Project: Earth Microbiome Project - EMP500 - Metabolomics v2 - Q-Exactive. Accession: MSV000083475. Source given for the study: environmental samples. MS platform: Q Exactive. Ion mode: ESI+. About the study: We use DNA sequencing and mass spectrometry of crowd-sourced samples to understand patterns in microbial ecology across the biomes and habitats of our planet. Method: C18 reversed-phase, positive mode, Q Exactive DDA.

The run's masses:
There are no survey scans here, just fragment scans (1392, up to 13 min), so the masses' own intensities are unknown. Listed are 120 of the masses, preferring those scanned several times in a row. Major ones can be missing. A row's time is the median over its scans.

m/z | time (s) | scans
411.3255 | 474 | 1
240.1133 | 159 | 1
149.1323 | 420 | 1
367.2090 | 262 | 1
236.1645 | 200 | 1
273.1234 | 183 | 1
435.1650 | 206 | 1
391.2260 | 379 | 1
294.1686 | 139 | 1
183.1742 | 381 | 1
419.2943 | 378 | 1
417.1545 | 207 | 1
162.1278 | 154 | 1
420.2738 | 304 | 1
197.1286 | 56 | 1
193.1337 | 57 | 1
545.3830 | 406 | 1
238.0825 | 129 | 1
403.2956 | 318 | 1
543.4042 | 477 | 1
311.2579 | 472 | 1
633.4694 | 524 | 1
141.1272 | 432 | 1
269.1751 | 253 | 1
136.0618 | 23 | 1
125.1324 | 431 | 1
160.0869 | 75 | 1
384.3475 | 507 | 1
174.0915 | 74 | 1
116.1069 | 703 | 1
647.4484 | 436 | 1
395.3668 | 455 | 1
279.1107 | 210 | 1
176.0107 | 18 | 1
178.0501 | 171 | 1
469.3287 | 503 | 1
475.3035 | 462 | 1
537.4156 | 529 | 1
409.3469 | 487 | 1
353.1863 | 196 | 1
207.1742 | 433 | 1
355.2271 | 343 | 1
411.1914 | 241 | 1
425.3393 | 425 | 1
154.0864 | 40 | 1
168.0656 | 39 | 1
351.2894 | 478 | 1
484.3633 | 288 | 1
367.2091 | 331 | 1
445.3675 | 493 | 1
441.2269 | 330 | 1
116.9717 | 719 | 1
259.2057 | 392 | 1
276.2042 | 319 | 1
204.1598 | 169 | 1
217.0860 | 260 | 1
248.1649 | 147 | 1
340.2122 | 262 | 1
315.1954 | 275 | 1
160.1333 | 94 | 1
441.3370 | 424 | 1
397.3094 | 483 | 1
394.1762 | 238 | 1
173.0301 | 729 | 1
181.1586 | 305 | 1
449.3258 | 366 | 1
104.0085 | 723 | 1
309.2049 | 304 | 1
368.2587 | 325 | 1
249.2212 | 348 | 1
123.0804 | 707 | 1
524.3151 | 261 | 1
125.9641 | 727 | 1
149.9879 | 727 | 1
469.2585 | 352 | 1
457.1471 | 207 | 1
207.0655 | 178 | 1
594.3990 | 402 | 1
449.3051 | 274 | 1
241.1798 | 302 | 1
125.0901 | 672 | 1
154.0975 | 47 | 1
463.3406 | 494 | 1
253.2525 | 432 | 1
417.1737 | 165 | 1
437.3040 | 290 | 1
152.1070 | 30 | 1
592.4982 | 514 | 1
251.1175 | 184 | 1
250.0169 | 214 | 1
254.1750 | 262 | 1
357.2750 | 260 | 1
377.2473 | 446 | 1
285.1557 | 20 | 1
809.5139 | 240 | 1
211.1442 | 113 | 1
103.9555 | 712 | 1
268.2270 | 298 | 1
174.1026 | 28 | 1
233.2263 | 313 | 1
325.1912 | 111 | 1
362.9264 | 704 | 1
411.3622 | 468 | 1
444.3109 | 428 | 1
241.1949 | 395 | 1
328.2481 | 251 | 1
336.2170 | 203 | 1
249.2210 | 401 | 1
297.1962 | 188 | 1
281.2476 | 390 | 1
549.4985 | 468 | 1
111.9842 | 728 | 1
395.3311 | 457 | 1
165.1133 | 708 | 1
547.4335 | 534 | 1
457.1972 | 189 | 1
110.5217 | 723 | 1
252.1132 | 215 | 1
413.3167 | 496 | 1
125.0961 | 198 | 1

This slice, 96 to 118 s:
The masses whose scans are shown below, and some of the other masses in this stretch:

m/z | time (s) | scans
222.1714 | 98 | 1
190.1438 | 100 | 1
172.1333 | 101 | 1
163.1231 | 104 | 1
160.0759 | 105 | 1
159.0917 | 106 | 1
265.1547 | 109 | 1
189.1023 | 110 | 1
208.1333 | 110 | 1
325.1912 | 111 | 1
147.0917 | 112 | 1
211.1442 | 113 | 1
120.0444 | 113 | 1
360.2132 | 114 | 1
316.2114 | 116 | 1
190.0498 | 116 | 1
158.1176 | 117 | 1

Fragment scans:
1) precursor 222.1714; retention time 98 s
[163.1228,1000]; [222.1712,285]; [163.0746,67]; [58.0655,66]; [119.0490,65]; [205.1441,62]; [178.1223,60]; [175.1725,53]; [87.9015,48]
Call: Ion C11H20N5+, likely [M+H]+ of C11H19N5; structure open.
Peak assignments: 58.0655 C3H8N+ loss of C8H12N4; 163.1228 C10H15N2+ loss of CH5N3; 205.1441 C11H17N4+ loss of NH3; 222.1712 precursor

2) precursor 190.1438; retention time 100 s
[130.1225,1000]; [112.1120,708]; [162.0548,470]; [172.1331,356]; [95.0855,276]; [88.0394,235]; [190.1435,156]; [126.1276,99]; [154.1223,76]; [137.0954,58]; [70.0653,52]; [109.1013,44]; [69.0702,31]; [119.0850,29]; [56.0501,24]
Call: Ion C9H20NO3+, likely [M+H]+ of C9H19NO3; structure open. Likely class: Carboxylic acids and derivatives.
Chance of each structure for C9H19NO3 [M+H]+: CCCCCC(O)C(N)CC(=O)O (in silico): 12%; CCCCC(O)CC(N)CC(=O)O (in silico): 5%; something else: 83%
Peak assignments: 70.0653 C4H8N+ loss of C5H12O3; 88.0394 C3H6NO2+ loss of C6H14O; 95.0855 C7H11+; 109.1013 C8H13+; 112.1120 C7H14N+ loss of C2H6O3; 126.1276 C8H16N+ loss of CH2O2 + H2O; 130.1225 C7H16NO+ loss of C2H4O2; 137.0954 C9H13O+ loss of 2 H2O + NH3; 154.1223 C9H16NO+ loss of 2 H2O; 172.1331 C9H18NO2+ loss of H2O; 190.1435 precursor

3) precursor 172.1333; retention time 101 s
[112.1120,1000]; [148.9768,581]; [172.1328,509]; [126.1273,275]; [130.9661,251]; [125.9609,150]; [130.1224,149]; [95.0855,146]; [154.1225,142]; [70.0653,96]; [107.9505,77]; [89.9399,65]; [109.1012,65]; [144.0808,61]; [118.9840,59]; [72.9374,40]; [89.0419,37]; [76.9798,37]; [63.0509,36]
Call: Elutes with scan 2, and the two masses fit one molecule, C9H19NO3, as [M+H]+ there and [M+H-H2O]+ here. So this ion is probably C9H18NO2+.
Peak assignments: 70.0653 C4H8N+ loss of C5H10O2; 95.0855 C7H11+ loss of C2H7NO2; 109.1012 C8H13+ loss of CH5NO2; 112.1120 C7H14N+ loss of C2H4O2; 126.1273 C8H16N+ loss of CH2O2; 130.1224 C7H16NO+ loss of C2H2O; 154.1225 C9H16NO+ loss of H2O; 172.1328 precursor

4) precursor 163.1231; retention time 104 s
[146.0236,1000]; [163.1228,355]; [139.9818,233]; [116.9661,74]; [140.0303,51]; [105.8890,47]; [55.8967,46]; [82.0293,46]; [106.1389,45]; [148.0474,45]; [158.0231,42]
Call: Ion formula probably C10H15N2+. A better scan would help confirm this.

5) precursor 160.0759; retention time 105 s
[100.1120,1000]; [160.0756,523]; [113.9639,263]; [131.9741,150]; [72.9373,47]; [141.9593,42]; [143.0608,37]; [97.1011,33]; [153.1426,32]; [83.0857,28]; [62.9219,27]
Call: Composition C10H10NO+; not identified further. A better scan would help confirm this. Some main peaks are unassigned, so the spectrum may be mixed.

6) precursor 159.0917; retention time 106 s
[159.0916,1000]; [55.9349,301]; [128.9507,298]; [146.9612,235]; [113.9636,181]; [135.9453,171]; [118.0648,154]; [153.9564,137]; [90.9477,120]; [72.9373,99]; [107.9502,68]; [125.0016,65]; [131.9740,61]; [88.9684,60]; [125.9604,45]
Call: Reads as inorganic or metal-containing ion.

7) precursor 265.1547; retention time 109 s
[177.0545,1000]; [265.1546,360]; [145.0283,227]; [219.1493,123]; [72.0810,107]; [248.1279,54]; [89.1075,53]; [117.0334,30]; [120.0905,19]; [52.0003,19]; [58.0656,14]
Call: Putatively Feruloylputrescine (C14H20N2O3, [M+H]+): COc1cc(C=CC(=O)NCCCCN)ccc1O. Class: Phenylpropanoids and polyketides > Cinnamic acids and derivatives.
Peak assignments: 72.0810 C4H10N+ loss of C10H11NO3; 89.1075 C4H13N2+ loss of C10H8O3; 117.0334 C8H5O+ loss of C6H16N2O2; 145.0283 C9H5O2+; 177.0545 C10H9O3+ feruloyl acylium; 248.1279 C14H18NO3+ loss of NH3; 265.1546 precursor

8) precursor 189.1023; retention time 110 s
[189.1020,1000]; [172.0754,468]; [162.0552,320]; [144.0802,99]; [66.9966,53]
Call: Ion C11H13N2O+, likely [M+H]+ of C11H12N2O; structure open.
Chance of each structure for C11H12N2O [M+H]+: 1-methyl-4H-quinoline-3-carboxamide, CN1C=C(C(N)=O)Cc2ccccc21: 6%; O=C1NCC2NCCc3cccc1c32: 4%; 4-amino-1,3,4,5-tetrahydrobenzo[cd]indol-6-ol, NC1Cc2c[nH]c3ccc(O)c(c23)C1: 3%; something else: 87%
Peak assignments: 144.0802 C10H10N+ loss of CH3NO; 172.0754 C11H10NO+ loss of NH3; 189.1020 precursor

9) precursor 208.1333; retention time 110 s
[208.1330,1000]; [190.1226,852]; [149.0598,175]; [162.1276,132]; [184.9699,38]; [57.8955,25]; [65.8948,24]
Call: Composition C12H18NO2+; not identified further.
Peak assignments: 149.0598 C9H9O2+ loss of C3H9N; 162.1276 C11H16N+ loss of CH2O2; 190.1226 C12H16NO+ loss of H2O; 208.1330 precursor

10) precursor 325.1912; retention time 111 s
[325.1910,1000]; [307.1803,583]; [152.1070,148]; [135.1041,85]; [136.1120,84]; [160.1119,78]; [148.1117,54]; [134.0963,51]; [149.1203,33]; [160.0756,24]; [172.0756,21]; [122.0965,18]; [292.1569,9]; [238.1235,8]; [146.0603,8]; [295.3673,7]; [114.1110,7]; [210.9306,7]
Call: Composition C20H25N2O2+; not identified further. Likely class: Macroline alkaloids.
Peak assignments: 134.0963 C9H12N+ loss of C11H13NO2; 135.1041 C9H13N+•; 136.1120 C9H14N+ loss of C11H11NO2; 148.1117 C10H14N+ loss of C10H11NO2; 152.1070 C9H14NO+ loss of C11H11NO; 160.0756 C10H10NO+ loss of C10H15NO; 160.1119 C11H14N+ loss of C9H11NO2; 307.1803 C20H23N2O+ loss of H2O; 325.1910 precursor

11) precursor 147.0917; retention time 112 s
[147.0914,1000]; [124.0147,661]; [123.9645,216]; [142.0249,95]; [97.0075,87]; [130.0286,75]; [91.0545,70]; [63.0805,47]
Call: Composition C9H11N2+; not identified further. A better scan would help confirm this.

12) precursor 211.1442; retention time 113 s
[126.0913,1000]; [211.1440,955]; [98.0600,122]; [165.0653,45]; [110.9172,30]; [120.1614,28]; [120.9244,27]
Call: Ion C11H19N2O2+, likely [M+H]+ of C11H18N2O2; structure open. Likely class: Carboxylic acids and derivatives.
Chance of each structure for C11H18N2O2 [M+H]+: C=C(C)C(=O)NCCCNC(=O)C(=C)C: 17%; 1-[3-(2-oxopyrrolidin-1-yl)propyl]pyrrolidin-2-one, O=C1CCCN1CCCN1CCCC1=O: 4%; something else: 79%
Peak assignments: 98.0600 C5H8NO+ loss of C6H11NO; 126.0913 C7H12NO+ loss of C4H7NO; 211.1440 precursor

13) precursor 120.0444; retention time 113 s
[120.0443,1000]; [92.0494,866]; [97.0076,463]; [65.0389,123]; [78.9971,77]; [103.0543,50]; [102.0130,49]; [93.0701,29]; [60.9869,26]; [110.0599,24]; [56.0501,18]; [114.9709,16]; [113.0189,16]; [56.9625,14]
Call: Tentatively 2-Aminobenzoic acid, Nc1ccccc1C(=O)O or a related isomer (C7H7NO2, [M+H-H2O]+).
Chance of each structure for C7H7NO2 [M+H-H2O]+: 2-Aminobenzoic acid, Nc1ccccc1C(=O)O: 44%; 4-aminobenzoic acid, Nc1ccc(C(=O)O)cc1: 4%; something else: 52%
Peak assignments: 65.0389 C5H5+ loss of C2HNO; 92.0494 C6H6N+ loss of CO; 120.0443 precursor

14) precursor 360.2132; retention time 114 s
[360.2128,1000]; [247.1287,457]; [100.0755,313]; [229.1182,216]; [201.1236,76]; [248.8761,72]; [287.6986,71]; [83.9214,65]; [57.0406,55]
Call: Ion formula probably C16H30N3O6+.
Peak assignments: 100.0755 C5H10NO+; 201.1236 C9H17N2O3+ loss of C7H13NO3; 229.1182 C10H17N2O4+ loss of C6H13NO2; 247.1287 C10H19N2O5+ loss of C6H11NO; 360.2128 precursor

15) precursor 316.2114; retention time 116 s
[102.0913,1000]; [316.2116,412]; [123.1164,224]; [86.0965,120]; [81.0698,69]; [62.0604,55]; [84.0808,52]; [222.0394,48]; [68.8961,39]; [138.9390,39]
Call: Ion C16H30NO5+, likely [M+H]+ of C16H29NO5; structure open. Likely class: Fatty Acyls.
Chance of each structure for C16H29NO5 [M+H]+: COC(=O)CCC(=O)OCCN1C(C)(C)CC(O)CC1(C)C: 10%; CC1(C)CC(OC(=O)CCCC(=O)O)CC(C)(C)N1CCO (in silico): 4%; COC(=O)CCC(=O)OC1CC(C)(C)N(CCO)C(C)(C)C1 (in silico): 4%; something else: 82%
Peak assignments: 62.0604 C2H8NO+; 81.0698 C6H9+; 84.0808 C5H10N+; 86.0965 C5H12N+; 102.0913 C5H12NO+; 123.1164 C9H15+ loss of C7H15NO5; 316.2116 precursor

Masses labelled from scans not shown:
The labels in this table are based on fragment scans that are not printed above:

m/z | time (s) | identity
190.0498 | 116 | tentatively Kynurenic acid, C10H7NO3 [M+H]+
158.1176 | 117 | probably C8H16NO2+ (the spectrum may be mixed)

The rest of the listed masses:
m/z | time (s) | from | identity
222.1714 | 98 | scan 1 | probably C11H19N5 [M+H]+
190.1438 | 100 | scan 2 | probably C9H19NO3 [M+H]+
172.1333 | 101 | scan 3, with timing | probably [M+H-H2O]+ of the molecule that gives 190.1438 (C9H19NO3)
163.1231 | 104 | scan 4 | tentatively C10H15N2+
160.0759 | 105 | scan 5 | probably C10H10NO+ (the spectrum may be mixed)
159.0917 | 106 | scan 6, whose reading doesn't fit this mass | unlabelled
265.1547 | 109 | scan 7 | putatively Feruloylputrescine, C14H20N2O3 [M+H]+
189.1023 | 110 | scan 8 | probably C11H12N2O [M+H]+
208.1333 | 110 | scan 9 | C12H18NO2+
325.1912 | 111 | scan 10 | C20H25N2O2+
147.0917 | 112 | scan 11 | probably C9H11N2+
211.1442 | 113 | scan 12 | probably C11H18N2O2 [M+H]+
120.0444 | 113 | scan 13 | tentatively 2-Aminobenzoic acid or an isomer, C7H7NO2 [M+H-H2O]+
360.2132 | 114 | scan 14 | tentatively C16H30N3O6+
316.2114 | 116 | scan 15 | probably C16H29NO5 [M+H]+

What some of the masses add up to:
- At 100 s, 2 masses probably come from one molecule, C9H19NO3: 190.1438 [M+H]+ and 172.1333 [M+H-H2O]+.